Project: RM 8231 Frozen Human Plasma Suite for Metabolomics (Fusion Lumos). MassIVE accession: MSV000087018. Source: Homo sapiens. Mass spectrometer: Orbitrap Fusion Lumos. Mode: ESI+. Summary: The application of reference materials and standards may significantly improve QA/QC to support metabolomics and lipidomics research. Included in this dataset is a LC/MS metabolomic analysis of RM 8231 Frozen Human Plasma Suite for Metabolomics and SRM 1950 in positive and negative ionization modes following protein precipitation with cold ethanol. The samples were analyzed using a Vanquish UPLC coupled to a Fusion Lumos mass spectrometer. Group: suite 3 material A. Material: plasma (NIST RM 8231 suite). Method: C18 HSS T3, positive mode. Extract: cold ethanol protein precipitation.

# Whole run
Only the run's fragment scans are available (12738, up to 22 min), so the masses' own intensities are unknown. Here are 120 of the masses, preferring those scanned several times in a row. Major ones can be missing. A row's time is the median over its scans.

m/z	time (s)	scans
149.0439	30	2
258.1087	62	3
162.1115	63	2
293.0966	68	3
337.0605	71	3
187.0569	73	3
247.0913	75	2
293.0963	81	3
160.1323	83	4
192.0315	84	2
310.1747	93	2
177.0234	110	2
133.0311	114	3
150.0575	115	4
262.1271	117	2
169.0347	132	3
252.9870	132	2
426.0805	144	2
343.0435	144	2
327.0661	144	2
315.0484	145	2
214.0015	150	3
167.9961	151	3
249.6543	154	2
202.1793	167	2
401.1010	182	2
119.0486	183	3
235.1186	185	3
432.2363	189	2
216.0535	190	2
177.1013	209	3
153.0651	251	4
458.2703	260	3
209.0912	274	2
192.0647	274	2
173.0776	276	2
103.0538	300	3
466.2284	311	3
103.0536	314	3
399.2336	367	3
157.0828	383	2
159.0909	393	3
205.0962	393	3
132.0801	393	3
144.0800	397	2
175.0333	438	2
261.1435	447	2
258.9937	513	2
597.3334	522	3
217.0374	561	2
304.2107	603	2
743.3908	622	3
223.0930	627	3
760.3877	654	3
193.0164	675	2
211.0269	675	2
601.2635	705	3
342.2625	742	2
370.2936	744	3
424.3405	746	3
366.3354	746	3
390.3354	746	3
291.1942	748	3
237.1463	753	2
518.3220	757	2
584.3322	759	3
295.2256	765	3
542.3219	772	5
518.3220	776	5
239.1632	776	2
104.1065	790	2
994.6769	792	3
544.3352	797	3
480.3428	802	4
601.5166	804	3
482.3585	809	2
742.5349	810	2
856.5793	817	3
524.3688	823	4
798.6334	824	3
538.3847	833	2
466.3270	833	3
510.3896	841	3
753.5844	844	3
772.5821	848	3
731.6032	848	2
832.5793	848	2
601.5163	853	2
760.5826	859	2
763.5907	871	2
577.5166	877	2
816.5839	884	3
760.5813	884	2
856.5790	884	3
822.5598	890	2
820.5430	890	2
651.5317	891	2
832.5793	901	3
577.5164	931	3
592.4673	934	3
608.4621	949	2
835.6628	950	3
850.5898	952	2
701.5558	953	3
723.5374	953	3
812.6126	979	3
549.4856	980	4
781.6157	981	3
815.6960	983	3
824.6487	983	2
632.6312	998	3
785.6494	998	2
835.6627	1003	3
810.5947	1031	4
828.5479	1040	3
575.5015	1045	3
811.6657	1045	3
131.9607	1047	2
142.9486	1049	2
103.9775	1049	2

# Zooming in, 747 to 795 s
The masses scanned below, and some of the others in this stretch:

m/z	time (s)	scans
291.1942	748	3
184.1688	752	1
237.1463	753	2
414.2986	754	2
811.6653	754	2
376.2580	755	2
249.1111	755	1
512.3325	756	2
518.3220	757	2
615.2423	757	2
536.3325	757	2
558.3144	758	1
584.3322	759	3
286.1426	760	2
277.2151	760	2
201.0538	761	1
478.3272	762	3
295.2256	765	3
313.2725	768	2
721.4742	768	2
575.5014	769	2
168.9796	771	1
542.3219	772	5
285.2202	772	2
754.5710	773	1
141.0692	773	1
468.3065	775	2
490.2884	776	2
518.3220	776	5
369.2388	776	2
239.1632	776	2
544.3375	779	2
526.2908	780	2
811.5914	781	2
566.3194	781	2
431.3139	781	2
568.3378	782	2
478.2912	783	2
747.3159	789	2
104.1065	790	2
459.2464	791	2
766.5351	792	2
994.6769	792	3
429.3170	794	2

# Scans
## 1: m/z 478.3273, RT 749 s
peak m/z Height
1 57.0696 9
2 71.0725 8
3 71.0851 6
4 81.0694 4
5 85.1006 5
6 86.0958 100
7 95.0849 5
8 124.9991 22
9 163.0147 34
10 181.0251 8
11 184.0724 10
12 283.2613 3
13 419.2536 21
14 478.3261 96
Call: A weak lead: LPC 16:0, C24H50NO7P, [M+H-H2O]+.
Assigned peaks: 57.0696 C4H9+ | 71.0851 C5H11+ | 85.1006 C6H13+ | 86.0958 C5H12N+ | 95.0849 C7H11+ | 124.9991 C2H6O4P+ | 163.0147 C5H8O4P+ | 181.0251 C5H10O5P+ | 184.0724 C5H15NO4P+ | 419.2536 C21H40O6P+ (loss of C3H9N) | 478.3261 precursor

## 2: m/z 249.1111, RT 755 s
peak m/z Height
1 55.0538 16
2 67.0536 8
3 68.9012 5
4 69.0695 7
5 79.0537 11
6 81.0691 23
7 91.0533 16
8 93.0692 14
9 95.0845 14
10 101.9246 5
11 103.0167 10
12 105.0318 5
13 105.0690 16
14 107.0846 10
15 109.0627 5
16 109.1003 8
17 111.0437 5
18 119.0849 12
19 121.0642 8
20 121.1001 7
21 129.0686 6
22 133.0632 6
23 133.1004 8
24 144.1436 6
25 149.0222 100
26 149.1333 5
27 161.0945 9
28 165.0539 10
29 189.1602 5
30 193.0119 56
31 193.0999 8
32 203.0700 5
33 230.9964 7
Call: Composition C14H17O4+; not identified further.
Assigned peaks: 55.0538 C4H7+ | 67.0536 C5H7+ | 69.0695 C5H9+ | 79.0537 C6H7+ | 81.0691 C6H9+ | 91.0533 C7H7+ | 93.0692 C7H9+ | 95.0845 C7H11+ | 105.0318 C7H5O+ | 105.0690 C8H9+ | 107.0846 C8H11+ | 109.1003 C8H13+ | 111.0437 C6H7O2+ | 119.0849 C9H11+ | 121.0642 C8H9O+ | 121.1001 C9H13+ | 129.0686 C10H9+ | 133.0632 C9H9O+ | 133.1004 C10H13+ | 149.0222 C8H5O3+ | 161.0945 C11H13O+ (loss of C3H4O3) | 165.0539 C9H9O3+ (loss of C5H8O)

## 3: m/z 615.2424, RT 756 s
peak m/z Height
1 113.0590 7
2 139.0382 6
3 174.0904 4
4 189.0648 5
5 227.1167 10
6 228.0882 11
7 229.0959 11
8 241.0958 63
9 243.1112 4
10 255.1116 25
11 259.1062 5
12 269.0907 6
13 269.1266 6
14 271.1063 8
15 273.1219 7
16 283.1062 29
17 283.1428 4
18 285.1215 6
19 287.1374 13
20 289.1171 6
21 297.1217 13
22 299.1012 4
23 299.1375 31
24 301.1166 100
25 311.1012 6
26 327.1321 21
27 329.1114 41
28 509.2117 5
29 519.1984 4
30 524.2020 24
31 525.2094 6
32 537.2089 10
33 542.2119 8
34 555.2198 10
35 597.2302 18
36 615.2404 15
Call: C33H35N4O8+; most likely C33H34N4O8 as [M+H]+. No structure assigned. Likely class: Tetrapyrroles and derivatives.
Assigned peaks: 113.0590 C6H9O2+ | 139.0382 C7H7O3+ | 174.0904 C11H12NO+ | 189.0648 C10H9N2O2+ | 227.1167 C14H15N2O+ | 228.0882 C13H12N2O2+• | 229.0959 C13H13N2O2+ | 241.0958 C14H13N2O2+ | 243.1112 C14H15N2O2+ | 255.1116 C15H15N2O2+ | 259.1062 C14H15N2O3+ | 269.0907 C15H13N2O3+ | 269.1266 C16H17N2O2+ | 271.1063 C15H15N2O3+ | 273.1219 C15H17N2O3+ | 283.1062 C16H15N2O3+ | 283.1428 C17H19N2O2+ | 285.1215 C16H17N2O3+ | 287.1374 C16H19N2O3+ | 289.1171 C15H17N2O4+ | 297.1217 C17H17N2O3+ | 299.1012 C16H15N2O4+ | 299.1375 C17H19N2O3+ | 301.1166 C16H17N2O4+ | 311.1012 C17H15N2O4+ | 327.1321 C18H19N2O4+ | 329.1114 C17H17N2O5+ | 524.2020 C32H30NO6+ (loss of CH5N3O2) | 525.2094 C30H29N4O5+ (loss of C3H6O3) | 537.2089 C31H29N4O5+ (loss of C2H6O3) | 555.2198 C31H31N4O6+ (loss of C2H4O2) | 597.2302 C33H33N4O7+ (loss of H2O) | 615.2404 precursor

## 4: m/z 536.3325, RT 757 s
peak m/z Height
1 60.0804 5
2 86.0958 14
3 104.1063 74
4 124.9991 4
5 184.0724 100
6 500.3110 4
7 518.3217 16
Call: A weak lead: LPC 18:2;O, C26H50NO8P, [M+H]+.
Assigned peaks: 60.0804 C3H10N+ | 86.0958 C5H12N+ | 104.1063 C5H14NO+ | 124.9991 C2H6O4P+ | 184.0724 C5H15NO4P+ | 518.3217 C26H49NO7P+ (loss of H2O)

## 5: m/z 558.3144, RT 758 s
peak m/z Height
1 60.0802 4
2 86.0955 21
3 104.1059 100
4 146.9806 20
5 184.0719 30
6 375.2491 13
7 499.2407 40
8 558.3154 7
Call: Appears at about the same time as scan 4, and together they fit one molecule, C26H50NO8P, as [M+H]+ there and [M+Na]+ here. That would make the ion C26H50NNaO8P+.
Assigned peaks: 86.0955 C5H12N+ | 104.1059 C5H14NO+ | 146.9806 C2H5NaO4P+ | 499.2407 C23H41NaO8P+ (loss of C3H9N) | 558.3154 precursor

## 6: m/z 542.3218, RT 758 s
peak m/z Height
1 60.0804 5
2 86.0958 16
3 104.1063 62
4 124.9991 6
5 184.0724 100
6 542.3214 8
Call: lysophosphatidylcholine; LPC 20:5; C28H48NO7P; [M+H]+. Double-bond position and branching are not determined.
Assigned peaks: 60.0804 C3H10N+ | 86.0958 C5H12N+ | 104.1063 C5H14NO+ | 124.9991 C2H6O4P+ | 184.0724 C5H15NO4P+ | 542.3214 precursor

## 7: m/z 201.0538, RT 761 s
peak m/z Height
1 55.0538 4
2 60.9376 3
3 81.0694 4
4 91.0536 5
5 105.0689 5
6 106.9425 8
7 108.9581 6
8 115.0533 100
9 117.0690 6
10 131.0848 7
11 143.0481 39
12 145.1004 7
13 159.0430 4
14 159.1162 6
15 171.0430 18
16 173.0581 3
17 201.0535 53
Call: Composition C12H9O3+; not identified further. Likely class: Benzodioxoles.
Assigned peaks: 115.0533 C9H7+ (loss of C3H2O3) | 117.0690 C9H9+ (loss of C3O3) | 143.0481 C10H7O+ (loss of C2H2O2) | 159.0430 C10H7O2+ (loss of C2H2O) | 171.0430 C11H7O2+ (loss of CH2O) | 201.0535 precursor

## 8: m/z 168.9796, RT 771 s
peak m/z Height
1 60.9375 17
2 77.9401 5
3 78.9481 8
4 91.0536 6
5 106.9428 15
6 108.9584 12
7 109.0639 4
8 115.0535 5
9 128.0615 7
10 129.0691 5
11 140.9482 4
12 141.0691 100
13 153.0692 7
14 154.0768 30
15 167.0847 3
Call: Neutral losses: C2H4O2 to 108.9584. Formula: undetermined. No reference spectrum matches.

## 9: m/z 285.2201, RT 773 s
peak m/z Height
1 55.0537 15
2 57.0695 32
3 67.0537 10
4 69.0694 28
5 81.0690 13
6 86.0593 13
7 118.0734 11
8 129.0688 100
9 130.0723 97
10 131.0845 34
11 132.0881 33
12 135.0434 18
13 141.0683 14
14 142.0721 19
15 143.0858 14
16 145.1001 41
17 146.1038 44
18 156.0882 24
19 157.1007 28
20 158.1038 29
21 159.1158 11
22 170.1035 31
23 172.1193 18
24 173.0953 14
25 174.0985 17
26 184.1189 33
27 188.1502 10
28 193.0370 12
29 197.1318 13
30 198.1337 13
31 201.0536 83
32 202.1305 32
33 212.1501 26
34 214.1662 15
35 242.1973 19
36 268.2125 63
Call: Composition C20H29O+; not identified further. This scan alone may not settle the call. Some main peaks are unassigned, so the spectrum may be mixed.

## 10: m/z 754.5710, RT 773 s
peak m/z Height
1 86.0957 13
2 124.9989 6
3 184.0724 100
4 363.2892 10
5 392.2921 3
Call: Tentative composition C43H81NO7P+.
Assigned peaks: 86.0957 C5H12N+ | 124.9989 C2H6O4P+ | 184.0724 C5H15NO4P+ | 363.2892 C26H37N+•

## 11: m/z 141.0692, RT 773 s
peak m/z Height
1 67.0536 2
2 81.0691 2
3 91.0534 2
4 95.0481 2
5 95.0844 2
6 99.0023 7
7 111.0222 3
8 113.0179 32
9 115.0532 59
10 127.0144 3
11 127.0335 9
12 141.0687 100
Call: Tentative composition C11H9+.
Assigned peaks: 115.0532 C9H7+ (loss of C2H2) | 141.0687 precursor

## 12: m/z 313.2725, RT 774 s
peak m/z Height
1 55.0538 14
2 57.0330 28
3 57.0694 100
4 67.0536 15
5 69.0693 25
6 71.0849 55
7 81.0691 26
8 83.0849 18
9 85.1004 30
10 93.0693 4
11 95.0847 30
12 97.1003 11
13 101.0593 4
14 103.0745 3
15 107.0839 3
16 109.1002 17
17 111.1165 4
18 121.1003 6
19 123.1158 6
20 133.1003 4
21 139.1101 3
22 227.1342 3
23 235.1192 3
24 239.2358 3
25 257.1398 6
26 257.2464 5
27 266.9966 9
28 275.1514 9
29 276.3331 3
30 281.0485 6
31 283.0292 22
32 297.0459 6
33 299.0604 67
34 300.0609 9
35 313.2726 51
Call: A weak lead: MG 16:0, C19H38O4, [M+H-H2O]+.
Assigned peaks: 55.0538 C4H7+ | 57.0330 C3H5O+ | 57.0694 C4H9+ | 67.0536 C5H7+ | 69.0693 C5H9+ | 71.0849 C5H11+ | 81.0691 C6H9+ | 83.0849 C6H11+ | 85.1004 C6H13+ | 93.0693 C7H9+ | 95.0847 C7H11+ | 97.1003 C7H13+ | 109.1002 C8H13+ | 111.1165 C8H15+ | 121.1003 C9H13+ | 123.1158 C9H15+ | 257.2464 C16H33O2+ (loss of C3H4O) | 313.2726 precursor

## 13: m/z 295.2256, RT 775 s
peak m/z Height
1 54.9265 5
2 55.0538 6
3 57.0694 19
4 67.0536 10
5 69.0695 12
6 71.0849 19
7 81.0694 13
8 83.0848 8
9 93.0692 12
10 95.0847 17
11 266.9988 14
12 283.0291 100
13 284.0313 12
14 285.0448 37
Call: Tentative composition C18H31O3+. Some main peaks are unassigned, so the spectrum may be mixed.

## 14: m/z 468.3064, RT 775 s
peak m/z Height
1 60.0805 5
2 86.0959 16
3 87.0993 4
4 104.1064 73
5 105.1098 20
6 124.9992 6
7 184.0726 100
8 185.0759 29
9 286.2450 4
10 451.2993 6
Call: LPC 14:0, C22H46NO7P, [M+H]+; lysophosphatidylcholine by its class-specific fragments.
Assigned peaks: 60.0805 C3H10N+ | 86.0959 C5H12N+ | 104.1064 C5H14NO+ | 124.9992 C2H6O4P+ | 184.0726 C5H15NO4P+

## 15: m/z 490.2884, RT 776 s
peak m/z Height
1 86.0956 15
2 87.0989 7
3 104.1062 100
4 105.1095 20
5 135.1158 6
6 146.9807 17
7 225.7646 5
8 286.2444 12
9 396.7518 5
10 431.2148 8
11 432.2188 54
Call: Elutes with scan 14, and the two masses fit one molecule, C22H46NO7P, as [M+H]+ there and [M+Na]+ here. A weak lead: LPC 14:0, C22H46NO7P, [M+Na]+.
Assigned peaks: 86.0956 C5H12N+ | 104.1062 C5H14NO+ | 135.1158 C10H15+ | 146.9807 C2H5NaO4P+ | 431.2148 C19H37NaO7P+ (loss of C3H9N)

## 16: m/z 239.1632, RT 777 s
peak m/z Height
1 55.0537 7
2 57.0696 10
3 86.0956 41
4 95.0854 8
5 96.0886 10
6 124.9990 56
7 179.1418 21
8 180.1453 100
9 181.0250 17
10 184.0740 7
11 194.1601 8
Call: Neutral losses: C2H4O2 to 179.1418. Low-mass fragments fit 86.0956 C5H12N+, 57.0696 C4H9+, 55.0537 C4H7+. Formula: undetermined. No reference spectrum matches.

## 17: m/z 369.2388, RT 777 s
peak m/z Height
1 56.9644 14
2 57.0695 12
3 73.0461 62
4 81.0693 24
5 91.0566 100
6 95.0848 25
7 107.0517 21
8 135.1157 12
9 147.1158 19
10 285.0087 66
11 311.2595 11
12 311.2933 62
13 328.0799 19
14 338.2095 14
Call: Reads as calcium adduct ion (CaC16H38N2O3Na+).

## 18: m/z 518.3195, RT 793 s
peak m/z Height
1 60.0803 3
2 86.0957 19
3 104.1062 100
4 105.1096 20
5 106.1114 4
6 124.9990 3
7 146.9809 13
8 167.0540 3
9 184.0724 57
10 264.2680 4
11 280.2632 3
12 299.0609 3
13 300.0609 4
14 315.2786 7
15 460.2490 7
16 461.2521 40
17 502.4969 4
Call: Likely the lipid LPC 16:0 (C24H50NO7P, [M+Na]+).
Assigned peaks: 86.0957 C5H12N+ | 104.1062 C5H14NO+ | 146.9809 C2H5NaO4P+

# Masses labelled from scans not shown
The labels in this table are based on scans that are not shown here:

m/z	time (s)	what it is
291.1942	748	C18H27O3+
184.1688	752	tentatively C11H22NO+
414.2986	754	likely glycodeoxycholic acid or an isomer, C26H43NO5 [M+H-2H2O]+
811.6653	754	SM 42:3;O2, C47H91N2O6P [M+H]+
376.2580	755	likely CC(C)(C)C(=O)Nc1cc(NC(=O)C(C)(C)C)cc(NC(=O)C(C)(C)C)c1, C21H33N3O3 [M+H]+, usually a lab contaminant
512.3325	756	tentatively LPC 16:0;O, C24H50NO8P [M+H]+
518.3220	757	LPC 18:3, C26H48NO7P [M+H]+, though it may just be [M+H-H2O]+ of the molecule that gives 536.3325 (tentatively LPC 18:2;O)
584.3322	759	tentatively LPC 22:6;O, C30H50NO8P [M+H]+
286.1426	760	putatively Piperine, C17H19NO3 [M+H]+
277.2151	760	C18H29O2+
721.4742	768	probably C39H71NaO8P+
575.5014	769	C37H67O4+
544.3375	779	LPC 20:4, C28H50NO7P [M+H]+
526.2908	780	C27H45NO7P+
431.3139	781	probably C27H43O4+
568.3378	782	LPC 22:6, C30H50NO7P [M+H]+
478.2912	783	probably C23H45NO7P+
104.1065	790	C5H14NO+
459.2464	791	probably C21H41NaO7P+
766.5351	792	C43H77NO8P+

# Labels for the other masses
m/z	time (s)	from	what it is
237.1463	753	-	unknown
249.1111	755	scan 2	C14H17O4+
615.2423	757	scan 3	probably C33H34N4O8 [M+H]+
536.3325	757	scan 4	tentatively LPC 18:2;O, C26H50NO8P [M+H]+
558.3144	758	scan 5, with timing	probably [M+Na]+ of the molecule that gives 536.3325 (tentatively LPC 18:2;O)
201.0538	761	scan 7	C12H9O3+
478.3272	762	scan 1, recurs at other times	tentatively LPC 16:0, C24H50NO7P [M+H-H2O]+ (perhaps background, or a peak's tail)
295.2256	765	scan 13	tentatively C18H31O3+ (the spectrum may be mixed)
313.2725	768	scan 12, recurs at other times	tentatively MG 16:0, C19H38O4 [M+H-H2O]+ (perhaps background, or a peak's tail)
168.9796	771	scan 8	unknown
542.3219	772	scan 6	LPC 20:5, C28H48NO7P [M+H]+
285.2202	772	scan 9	probably C20H29O+ (the spectrum may be mixed)
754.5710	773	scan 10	tentatively C43H81NO7P+
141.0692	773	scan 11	tentatively C11H9+
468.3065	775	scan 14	LPC 14:0, C22H46NO7P [M+H]+
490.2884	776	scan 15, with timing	probably [M+Na]+ of the molecule that gives 468.3065 (LPC 14:0)
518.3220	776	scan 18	likely LPC 16:0, C24H50NO7P [M+Na]+
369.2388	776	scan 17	probably a calcium adduct ion
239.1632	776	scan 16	unknown
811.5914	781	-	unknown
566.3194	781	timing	probably [M+Na]+ of the molecule that gives 544.3375 (LPC 20:4)
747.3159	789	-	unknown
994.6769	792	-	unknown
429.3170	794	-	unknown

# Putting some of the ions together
- At 757 s, 2 masses probably come from one molecule, tentatively LPC 18:2;O (C26H50NO8P): 536.3325 [M+H]+ and 558.3144 [M+Na]+.
- At 775 s, 2 masses probably come from one molecule, LPC 14:0 (C22H46NO7P): 468.3065 [M+H]+ and 490.2884 [M+Na]+.
- At 779 s, 2 masses probably come from one molecule, LPC 20:4 (C28H50NO7P): 544.3375 [M+H]+ and 566.3194 [M+Na]+.